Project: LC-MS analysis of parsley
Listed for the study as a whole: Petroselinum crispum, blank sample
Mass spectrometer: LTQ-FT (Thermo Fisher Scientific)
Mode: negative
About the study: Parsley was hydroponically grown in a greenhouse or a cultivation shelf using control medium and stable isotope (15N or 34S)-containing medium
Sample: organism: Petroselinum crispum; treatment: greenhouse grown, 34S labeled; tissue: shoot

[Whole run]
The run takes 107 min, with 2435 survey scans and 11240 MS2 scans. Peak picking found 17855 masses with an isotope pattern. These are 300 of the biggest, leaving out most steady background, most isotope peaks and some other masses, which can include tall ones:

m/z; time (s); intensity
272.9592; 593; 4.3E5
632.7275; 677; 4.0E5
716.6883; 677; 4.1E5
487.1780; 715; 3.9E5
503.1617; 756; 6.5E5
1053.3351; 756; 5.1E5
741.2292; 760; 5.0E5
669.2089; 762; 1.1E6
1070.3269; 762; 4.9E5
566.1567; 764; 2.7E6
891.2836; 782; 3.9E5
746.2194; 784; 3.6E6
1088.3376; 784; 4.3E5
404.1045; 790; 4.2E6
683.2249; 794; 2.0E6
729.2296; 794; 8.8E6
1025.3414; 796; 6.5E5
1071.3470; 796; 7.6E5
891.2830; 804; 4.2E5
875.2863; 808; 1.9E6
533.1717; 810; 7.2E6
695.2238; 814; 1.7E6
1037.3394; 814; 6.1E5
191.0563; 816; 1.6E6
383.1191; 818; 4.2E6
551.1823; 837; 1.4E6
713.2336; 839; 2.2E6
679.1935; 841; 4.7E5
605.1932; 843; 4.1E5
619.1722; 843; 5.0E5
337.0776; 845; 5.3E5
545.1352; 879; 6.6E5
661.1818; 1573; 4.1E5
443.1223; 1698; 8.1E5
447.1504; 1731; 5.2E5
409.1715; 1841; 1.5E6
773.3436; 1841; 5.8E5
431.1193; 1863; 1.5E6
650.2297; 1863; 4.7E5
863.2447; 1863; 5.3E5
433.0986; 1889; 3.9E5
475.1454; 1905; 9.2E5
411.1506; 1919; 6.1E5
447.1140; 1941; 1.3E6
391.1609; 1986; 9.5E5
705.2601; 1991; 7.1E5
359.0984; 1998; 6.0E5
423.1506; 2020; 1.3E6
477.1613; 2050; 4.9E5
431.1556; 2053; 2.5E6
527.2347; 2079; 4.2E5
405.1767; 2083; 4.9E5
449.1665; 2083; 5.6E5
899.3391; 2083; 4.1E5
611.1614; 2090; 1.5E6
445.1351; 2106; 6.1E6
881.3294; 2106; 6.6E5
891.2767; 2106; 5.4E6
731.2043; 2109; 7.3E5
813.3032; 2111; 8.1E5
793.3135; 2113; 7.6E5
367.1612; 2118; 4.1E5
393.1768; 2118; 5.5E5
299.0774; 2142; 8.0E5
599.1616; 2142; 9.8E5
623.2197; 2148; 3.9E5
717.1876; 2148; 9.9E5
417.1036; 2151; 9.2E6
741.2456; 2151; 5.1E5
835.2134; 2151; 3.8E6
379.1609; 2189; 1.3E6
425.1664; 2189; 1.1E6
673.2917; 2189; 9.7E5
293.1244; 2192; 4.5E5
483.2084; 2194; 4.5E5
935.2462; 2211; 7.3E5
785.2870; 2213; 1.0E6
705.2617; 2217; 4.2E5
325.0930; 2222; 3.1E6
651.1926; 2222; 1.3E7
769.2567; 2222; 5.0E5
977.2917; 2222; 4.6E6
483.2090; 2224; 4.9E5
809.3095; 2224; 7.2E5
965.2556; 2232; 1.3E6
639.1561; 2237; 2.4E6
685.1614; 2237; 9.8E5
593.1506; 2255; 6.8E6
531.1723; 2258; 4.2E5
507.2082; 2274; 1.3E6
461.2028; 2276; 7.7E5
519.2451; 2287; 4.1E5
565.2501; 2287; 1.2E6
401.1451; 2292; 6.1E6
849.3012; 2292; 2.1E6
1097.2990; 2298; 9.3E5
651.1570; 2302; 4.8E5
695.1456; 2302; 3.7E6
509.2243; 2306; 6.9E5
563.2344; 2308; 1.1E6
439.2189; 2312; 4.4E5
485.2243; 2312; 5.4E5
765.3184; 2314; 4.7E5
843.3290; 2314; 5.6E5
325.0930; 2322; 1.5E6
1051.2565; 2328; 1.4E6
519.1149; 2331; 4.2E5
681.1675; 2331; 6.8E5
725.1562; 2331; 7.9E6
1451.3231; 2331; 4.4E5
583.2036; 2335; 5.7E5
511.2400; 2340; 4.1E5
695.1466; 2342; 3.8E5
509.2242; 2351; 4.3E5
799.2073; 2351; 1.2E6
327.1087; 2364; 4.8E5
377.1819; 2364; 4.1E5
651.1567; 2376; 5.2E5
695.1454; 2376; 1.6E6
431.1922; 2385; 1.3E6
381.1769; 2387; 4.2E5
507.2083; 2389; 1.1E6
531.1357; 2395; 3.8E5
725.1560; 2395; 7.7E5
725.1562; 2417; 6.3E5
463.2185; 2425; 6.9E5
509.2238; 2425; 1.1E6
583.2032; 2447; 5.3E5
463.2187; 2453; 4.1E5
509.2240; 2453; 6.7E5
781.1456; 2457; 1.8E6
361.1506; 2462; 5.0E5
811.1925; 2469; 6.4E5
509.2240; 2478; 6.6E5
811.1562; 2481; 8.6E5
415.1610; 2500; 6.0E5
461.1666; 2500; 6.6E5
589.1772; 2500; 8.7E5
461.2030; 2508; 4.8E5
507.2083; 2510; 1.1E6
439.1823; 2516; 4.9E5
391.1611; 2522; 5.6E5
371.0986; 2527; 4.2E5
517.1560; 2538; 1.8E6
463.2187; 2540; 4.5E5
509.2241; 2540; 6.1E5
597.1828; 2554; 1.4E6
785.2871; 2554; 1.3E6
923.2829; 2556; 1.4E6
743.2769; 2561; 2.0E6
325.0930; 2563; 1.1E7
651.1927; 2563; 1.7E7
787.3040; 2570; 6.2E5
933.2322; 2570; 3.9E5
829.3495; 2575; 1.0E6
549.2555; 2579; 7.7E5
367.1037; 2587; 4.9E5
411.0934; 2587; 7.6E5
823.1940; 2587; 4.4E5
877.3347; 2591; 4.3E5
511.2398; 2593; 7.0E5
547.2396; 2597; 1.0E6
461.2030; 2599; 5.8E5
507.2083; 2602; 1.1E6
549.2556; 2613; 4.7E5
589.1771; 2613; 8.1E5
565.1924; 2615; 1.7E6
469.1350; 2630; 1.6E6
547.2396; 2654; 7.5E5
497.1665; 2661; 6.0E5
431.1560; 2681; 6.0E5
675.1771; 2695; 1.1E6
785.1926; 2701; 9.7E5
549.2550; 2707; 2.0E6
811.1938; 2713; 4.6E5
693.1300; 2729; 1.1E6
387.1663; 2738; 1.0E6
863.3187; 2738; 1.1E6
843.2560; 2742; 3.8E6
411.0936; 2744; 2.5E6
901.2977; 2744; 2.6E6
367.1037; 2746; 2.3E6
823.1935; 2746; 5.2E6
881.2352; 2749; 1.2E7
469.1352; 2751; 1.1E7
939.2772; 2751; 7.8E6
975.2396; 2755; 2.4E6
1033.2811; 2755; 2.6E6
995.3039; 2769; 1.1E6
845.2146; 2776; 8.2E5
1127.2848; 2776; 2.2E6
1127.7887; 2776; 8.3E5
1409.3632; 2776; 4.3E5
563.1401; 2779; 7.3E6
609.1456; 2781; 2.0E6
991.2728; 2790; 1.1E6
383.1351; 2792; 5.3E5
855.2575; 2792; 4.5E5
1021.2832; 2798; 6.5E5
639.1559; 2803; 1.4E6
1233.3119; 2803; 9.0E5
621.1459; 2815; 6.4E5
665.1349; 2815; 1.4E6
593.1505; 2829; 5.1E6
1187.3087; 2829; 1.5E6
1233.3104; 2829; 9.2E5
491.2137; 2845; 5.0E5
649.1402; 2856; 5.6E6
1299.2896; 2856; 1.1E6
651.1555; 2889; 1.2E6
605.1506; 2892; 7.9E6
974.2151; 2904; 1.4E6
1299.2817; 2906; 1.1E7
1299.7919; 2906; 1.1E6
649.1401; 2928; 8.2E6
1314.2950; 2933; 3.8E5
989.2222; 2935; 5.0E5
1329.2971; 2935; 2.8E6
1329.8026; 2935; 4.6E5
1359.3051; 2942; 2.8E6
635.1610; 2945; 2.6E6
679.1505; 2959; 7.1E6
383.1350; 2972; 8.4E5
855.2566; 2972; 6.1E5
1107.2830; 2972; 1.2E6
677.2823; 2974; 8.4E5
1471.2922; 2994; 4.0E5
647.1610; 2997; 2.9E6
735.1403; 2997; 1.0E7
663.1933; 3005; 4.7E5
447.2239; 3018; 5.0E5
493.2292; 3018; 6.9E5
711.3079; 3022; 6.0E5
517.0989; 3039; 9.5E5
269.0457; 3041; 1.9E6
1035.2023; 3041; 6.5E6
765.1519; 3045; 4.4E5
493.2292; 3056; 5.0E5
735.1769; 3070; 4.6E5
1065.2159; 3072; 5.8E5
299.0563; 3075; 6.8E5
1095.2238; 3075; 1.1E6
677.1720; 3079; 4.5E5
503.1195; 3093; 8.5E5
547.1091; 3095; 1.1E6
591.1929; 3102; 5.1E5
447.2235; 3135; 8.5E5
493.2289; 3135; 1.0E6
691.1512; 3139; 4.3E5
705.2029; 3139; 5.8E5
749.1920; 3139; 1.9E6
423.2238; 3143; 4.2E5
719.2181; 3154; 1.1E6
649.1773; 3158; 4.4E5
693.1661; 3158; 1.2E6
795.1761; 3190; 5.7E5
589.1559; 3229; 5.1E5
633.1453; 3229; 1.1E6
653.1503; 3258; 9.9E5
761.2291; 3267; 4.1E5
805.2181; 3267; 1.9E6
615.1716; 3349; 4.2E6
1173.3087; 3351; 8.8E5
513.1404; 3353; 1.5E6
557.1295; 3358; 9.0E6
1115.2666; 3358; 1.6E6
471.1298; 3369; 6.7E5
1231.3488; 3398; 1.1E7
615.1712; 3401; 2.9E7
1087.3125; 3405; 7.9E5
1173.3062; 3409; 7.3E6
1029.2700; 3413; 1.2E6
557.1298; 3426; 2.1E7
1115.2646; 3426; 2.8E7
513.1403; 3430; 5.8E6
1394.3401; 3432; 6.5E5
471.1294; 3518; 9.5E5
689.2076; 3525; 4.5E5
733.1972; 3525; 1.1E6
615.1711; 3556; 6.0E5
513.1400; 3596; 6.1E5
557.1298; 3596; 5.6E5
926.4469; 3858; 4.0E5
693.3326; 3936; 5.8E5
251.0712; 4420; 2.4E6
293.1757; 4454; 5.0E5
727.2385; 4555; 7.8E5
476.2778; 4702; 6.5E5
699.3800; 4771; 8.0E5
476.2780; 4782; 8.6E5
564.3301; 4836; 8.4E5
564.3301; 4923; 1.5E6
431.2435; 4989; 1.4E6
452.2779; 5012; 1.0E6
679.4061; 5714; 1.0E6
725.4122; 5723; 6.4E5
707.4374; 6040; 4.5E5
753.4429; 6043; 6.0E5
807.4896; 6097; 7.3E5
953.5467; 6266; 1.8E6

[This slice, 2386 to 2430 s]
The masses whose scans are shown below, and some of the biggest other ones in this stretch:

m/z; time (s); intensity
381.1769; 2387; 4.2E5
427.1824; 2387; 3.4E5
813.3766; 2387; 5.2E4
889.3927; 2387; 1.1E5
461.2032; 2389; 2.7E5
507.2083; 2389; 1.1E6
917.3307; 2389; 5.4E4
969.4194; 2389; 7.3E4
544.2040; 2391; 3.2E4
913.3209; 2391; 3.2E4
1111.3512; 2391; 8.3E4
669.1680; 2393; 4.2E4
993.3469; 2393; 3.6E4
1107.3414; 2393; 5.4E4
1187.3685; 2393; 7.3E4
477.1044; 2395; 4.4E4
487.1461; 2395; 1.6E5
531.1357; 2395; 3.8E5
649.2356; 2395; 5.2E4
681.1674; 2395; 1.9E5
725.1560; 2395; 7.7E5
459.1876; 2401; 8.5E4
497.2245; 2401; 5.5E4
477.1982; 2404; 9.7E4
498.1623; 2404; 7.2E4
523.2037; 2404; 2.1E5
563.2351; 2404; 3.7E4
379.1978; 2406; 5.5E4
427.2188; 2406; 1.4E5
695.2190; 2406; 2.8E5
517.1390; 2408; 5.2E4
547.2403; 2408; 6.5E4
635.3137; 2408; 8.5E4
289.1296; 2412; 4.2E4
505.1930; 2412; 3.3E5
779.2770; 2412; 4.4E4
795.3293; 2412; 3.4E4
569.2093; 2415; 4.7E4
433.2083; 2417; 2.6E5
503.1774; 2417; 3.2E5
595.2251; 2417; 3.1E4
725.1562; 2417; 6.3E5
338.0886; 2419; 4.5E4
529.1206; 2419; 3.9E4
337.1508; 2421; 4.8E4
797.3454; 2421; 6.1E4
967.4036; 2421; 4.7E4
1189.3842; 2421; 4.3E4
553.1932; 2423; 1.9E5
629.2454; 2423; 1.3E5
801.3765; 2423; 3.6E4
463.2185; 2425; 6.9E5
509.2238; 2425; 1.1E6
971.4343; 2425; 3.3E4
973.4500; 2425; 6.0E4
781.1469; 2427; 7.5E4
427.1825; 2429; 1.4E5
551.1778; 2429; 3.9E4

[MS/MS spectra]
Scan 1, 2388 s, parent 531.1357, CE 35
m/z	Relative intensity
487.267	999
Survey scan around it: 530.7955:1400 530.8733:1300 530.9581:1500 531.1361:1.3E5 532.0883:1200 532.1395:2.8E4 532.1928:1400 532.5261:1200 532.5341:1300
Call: Ion formula probably C22H27O15-. This scan alone may not settle the call. Some main peaks are unassigned, so the spectrum may be mixed.

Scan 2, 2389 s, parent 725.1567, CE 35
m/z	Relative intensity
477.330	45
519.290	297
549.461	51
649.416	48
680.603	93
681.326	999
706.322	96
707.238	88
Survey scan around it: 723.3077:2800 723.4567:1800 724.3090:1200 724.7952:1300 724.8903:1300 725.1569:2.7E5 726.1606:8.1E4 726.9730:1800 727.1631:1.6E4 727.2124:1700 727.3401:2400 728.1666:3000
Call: Ion formula probably C31H33O20-. This scan alone may not settle the call. Some main peaks are unassigned, so the spectrum may be mixed.

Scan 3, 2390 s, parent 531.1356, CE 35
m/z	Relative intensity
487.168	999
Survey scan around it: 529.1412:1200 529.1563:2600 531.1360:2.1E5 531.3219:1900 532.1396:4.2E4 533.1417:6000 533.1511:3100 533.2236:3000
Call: Ion formula probably C22H27O15-. This scan alone may not settle the call. Some main peaks are unassigned, so the spectrum may be mixed.

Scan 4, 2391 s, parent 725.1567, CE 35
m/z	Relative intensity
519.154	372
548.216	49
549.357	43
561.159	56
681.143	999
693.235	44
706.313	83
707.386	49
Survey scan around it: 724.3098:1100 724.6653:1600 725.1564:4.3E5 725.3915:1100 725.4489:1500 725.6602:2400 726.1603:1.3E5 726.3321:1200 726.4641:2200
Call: Ion formula probably C31H33O20-. This scan alone may not settle the call. Some main peaks are unassigned, so the spectrum may be mixed.

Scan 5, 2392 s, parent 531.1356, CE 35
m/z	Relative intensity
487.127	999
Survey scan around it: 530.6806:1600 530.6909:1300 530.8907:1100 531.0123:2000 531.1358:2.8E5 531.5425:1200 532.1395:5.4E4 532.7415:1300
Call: Ion formula probably C22H27O15-. This scan alone may not settle the call. Some main peaks are unassigned, so the spectrum may be mixed.

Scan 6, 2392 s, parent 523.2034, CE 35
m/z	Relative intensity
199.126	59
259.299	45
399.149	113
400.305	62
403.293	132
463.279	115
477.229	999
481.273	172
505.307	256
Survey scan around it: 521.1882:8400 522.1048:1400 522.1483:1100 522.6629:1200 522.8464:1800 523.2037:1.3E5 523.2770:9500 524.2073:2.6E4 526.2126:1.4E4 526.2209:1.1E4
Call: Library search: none. Ranked ion formulas (unconfirmed): C30H30F3N2OS-, score 0.26.

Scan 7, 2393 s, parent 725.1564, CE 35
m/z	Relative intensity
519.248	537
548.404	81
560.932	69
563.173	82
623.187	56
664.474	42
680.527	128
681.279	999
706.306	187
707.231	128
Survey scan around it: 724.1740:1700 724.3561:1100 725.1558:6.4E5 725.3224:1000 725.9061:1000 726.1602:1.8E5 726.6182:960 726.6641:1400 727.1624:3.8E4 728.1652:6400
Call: Ion formula probably C31H33O20-. This scan alone may not settle the call. Some main peaks are unassigned, so the spectrum may be mixed.

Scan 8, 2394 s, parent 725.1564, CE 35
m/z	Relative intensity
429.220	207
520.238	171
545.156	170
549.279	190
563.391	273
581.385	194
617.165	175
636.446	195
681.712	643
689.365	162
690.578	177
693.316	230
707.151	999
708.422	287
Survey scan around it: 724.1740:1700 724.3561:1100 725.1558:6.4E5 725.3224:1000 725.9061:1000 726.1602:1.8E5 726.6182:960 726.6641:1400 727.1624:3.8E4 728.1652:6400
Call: Ion formula probably C31H33O20-. This scan alone may not settle the call. Some main peaks are unassigned, so the spectrum may be mixed.

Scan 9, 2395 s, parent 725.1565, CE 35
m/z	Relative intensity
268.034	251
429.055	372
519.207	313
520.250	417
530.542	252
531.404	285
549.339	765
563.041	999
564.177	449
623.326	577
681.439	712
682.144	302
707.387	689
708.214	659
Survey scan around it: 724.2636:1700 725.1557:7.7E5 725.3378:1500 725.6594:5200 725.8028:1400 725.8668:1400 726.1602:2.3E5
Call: Ion formula probably C31H33O20-. This scan alone may not settle the call. Some main peaks are unassigned, so the spectrum may be mixed.

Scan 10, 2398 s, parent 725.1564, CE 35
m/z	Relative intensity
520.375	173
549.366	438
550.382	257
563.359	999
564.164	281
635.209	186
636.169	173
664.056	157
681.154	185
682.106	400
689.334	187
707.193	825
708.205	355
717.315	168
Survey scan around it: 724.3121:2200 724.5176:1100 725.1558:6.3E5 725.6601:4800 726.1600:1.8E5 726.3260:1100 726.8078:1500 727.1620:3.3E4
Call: Ion formula probably C31H33O20-. This scan alone may not settle the call. Some main peaks are unassigned, so the spectrum may be mixed.

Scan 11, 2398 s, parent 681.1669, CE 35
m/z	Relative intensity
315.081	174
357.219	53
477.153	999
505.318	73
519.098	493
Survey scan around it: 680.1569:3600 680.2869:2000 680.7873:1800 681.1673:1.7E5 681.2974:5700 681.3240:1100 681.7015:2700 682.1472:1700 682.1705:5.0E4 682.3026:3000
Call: Ion formula probably C30H33O18-.

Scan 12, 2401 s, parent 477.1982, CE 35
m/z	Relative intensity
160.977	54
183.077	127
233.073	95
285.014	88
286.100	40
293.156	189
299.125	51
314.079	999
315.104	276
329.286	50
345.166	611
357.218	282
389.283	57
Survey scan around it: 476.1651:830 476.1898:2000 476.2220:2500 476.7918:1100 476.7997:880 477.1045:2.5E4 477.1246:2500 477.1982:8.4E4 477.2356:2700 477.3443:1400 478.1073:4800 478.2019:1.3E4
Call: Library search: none. Ranked ion formulas (unconfirmed): C22H29N4O8-, score 0.14.

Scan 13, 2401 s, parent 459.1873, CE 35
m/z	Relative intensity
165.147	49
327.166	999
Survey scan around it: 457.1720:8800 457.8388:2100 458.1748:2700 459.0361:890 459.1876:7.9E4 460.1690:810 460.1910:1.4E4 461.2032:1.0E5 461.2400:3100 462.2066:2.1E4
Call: Ion formula probably C21H31O11-. (p = 0.54)

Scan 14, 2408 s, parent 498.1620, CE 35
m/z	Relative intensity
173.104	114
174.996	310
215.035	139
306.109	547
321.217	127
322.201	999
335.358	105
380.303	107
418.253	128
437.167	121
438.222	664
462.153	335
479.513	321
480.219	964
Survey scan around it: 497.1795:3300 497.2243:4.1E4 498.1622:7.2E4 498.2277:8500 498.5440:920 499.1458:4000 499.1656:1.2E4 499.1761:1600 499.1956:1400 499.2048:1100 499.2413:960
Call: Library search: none. Formula: undetermined.

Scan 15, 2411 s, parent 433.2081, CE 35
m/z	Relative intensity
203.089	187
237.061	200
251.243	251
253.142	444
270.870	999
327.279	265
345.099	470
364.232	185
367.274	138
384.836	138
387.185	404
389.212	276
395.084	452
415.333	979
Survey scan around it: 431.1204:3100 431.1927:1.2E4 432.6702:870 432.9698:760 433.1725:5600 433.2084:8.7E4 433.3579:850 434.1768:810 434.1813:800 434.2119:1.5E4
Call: Ion formula probably C20H33O10-. This scan alone may not settle the call. Some main peaks are unassigned, so the spectrum may be mixed.

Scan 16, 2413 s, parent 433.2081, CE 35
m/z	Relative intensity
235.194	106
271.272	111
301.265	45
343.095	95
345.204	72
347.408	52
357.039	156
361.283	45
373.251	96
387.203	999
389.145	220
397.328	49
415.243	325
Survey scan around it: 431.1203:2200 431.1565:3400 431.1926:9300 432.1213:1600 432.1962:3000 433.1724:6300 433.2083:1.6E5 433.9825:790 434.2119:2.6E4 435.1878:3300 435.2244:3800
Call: Peaks explained: 389.145 C17H25O10-, 387.203 C19H31O8-. Ion formula probably C20H33O10-. (p = 0.60)

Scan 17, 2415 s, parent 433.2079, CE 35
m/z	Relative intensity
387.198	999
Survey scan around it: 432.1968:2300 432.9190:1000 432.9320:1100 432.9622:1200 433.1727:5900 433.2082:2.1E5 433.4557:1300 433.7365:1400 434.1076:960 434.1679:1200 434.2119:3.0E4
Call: Ion formula probably C20H33O10-.

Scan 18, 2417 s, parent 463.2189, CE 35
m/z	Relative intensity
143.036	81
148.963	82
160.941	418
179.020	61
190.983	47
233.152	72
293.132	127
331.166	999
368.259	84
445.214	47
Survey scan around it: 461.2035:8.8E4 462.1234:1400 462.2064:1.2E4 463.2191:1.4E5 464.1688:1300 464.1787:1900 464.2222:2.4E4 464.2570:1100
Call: Ion formula probably C21H35O11-. This scan alone may not settle the call. Some main peaks are unassigned, so the spectrum may be mixed.

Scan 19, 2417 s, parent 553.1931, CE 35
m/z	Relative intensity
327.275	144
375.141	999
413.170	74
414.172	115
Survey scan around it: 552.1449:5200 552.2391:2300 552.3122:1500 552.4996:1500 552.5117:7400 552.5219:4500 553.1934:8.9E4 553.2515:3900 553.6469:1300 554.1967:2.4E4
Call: Ion formula probably C26H33O13-. Some main peaks are unassigned, so the spectrum may be mixed.

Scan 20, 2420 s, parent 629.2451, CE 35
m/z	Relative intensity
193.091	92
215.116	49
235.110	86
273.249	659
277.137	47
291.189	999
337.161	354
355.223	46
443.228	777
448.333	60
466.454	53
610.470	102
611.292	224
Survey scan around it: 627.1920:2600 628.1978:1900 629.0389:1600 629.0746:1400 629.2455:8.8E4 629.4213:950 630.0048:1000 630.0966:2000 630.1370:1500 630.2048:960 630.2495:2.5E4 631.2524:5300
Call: Ion formula probably C29H41O15-. This scan alone may not settle the call. Some main peaks are unassigned, so the spectrum may be mixed.

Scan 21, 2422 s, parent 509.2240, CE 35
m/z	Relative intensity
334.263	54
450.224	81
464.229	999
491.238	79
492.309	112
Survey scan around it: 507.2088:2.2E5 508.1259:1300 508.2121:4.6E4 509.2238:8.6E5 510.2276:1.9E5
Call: Ion formula probably C22H37O13-. This scan alone may not settle the call.

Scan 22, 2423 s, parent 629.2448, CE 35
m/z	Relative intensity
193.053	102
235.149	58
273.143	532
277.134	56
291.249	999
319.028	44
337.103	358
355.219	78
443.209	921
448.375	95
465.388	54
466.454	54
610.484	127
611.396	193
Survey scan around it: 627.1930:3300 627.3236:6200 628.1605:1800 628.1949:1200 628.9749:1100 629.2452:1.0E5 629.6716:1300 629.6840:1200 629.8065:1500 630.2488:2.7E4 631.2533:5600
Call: Ion formula probably C29H41O15-. This scan alone may not settle the call. Some main peaks are unassigned, so the spectrum may be mixed.

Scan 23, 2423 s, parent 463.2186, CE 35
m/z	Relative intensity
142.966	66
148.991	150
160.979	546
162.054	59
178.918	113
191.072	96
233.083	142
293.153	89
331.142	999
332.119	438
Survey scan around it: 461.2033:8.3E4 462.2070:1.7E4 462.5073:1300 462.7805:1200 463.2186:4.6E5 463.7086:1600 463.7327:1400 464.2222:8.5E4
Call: Ion formula probably C21H35O11-. This ion alone may not settle the call. Some main peaks are unassigned, so the spectrum may be mixed.

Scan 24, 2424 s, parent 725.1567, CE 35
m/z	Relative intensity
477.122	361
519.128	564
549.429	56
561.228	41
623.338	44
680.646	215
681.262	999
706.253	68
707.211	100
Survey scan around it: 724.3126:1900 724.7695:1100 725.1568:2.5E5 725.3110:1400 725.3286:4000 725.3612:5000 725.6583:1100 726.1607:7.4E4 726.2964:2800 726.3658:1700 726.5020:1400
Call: Ion formula probably C31H33O20-. This scan alone may not settle the call. Some main peaks are unassigned, so the spectrum may be mixed.

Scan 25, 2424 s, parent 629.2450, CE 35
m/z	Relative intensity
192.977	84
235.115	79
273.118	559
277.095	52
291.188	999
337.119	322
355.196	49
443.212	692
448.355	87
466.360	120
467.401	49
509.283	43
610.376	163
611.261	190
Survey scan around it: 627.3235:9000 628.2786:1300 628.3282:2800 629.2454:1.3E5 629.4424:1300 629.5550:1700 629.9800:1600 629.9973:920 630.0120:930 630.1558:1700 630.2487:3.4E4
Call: Ion formula probably C29H41O15-. This scan alone may not settle the call. Some main peaks are unassigned, so the spectrum may be mixed.

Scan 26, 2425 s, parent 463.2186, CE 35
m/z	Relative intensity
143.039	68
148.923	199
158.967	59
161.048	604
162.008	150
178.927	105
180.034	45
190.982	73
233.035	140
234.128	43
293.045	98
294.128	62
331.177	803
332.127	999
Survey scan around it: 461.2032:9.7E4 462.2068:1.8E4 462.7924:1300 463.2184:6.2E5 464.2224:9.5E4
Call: C21H35O11-; most likely C21H36O11 as [M-H]-. No structure assigned. This ion alone may not settle the call. (p = 0.76)

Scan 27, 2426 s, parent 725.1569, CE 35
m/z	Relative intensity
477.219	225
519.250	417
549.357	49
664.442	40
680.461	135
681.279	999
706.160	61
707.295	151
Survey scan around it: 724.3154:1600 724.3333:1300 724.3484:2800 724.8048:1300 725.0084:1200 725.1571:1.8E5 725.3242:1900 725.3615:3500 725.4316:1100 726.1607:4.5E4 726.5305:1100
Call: Ion formula probably C31H33O20-. This scan alone may not settle the call. Some main peaks are unassigned, so the spectrum may be mixed.

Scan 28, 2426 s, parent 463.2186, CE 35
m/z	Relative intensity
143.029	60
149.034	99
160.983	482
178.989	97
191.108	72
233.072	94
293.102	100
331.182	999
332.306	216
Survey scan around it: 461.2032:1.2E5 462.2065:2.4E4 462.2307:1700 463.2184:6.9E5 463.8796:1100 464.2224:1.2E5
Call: Ion formula probably C21H35O11-. This ion alone may not settle the call. Some main peaks are unassigned, so the spectrum may be mixed.

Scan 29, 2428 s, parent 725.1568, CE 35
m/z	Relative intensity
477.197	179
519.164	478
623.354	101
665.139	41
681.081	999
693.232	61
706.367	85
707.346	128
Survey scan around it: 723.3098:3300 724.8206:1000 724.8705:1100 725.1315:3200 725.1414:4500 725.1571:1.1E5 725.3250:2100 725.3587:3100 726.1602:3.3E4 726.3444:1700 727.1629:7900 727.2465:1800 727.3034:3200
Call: Ion formula probably C31H33O20-. Some main peaks are unassigned, so the spectrum may be mixed.

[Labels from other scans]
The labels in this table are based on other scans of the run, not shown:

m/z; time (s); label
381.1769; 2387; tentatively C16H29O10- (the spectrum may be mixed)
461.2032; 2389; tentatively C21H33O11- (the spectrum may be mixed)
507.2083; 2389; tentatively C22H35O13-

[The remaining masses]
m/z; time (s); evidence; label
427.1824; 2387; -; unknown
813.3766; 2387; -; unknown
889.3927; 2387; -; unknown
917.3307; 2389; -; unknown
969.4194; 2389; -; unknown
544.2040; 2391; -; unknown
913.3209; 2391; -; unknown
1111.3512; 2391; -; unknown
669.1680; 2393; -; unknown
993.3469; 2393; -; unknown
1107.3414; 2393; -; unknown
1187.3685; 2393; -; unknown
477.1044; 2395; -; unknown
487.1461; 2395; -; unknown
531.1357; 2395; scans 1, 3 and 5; tentatively C22H27O15- (the spectrum may be mixed)
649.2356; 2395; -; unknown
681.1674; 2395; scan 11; tentatively C30H33O18-
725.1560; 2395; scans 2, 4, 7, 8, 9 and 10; tentatively C31H33O20- (the spectrum may be mixed)
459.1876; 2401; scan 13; tentatively C21H31O11-
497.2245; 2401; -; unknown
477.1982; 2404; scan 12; unknown
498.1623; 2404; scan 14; unknown
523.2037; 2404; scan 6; unknown
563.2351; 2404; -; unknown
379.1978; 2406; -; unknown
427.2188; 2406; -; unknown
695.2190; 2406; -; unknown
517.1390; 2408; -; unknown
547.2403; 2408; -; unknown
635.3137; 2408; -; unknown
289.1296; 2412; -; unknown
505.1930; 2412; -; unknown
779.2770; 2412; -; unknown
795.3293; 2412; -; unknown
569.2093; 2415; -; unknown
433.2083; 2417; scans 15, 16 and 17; tentatively C20H33O10- (the spectrum may be mixed)
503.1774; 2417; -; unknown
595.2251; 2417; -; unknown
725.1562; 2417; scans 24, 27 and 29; tentatively C31H33O20- (the spectrum may be mixed)
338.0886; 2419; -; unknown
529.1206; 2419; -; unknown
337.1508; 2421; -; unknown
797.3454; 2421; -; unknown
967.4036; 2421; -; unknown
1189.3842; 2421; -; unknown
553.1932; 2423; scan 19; tentatively C26H33O13- (the spectrum may be mixed)
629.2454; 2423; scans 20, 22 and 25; tentatively C29H41O15- (the spectrum may be mixed)
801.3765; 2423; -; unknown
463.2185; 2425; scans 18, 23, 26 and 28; probably C21H36O11 [M-H]-
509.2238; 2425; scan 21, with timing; probably [M+HCOO]- of the molecule that gives 463.2185 (C21H36O11)
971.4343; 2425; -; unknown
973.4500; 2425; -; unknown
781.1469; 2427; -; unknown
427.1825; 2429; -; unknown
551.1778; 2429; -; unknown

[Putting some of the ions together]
- At 2425 s, 2 masses probably come from one molecule, C21H36O11: 463.2185 [M-H]- and 509.2238 [M+HCOO]-.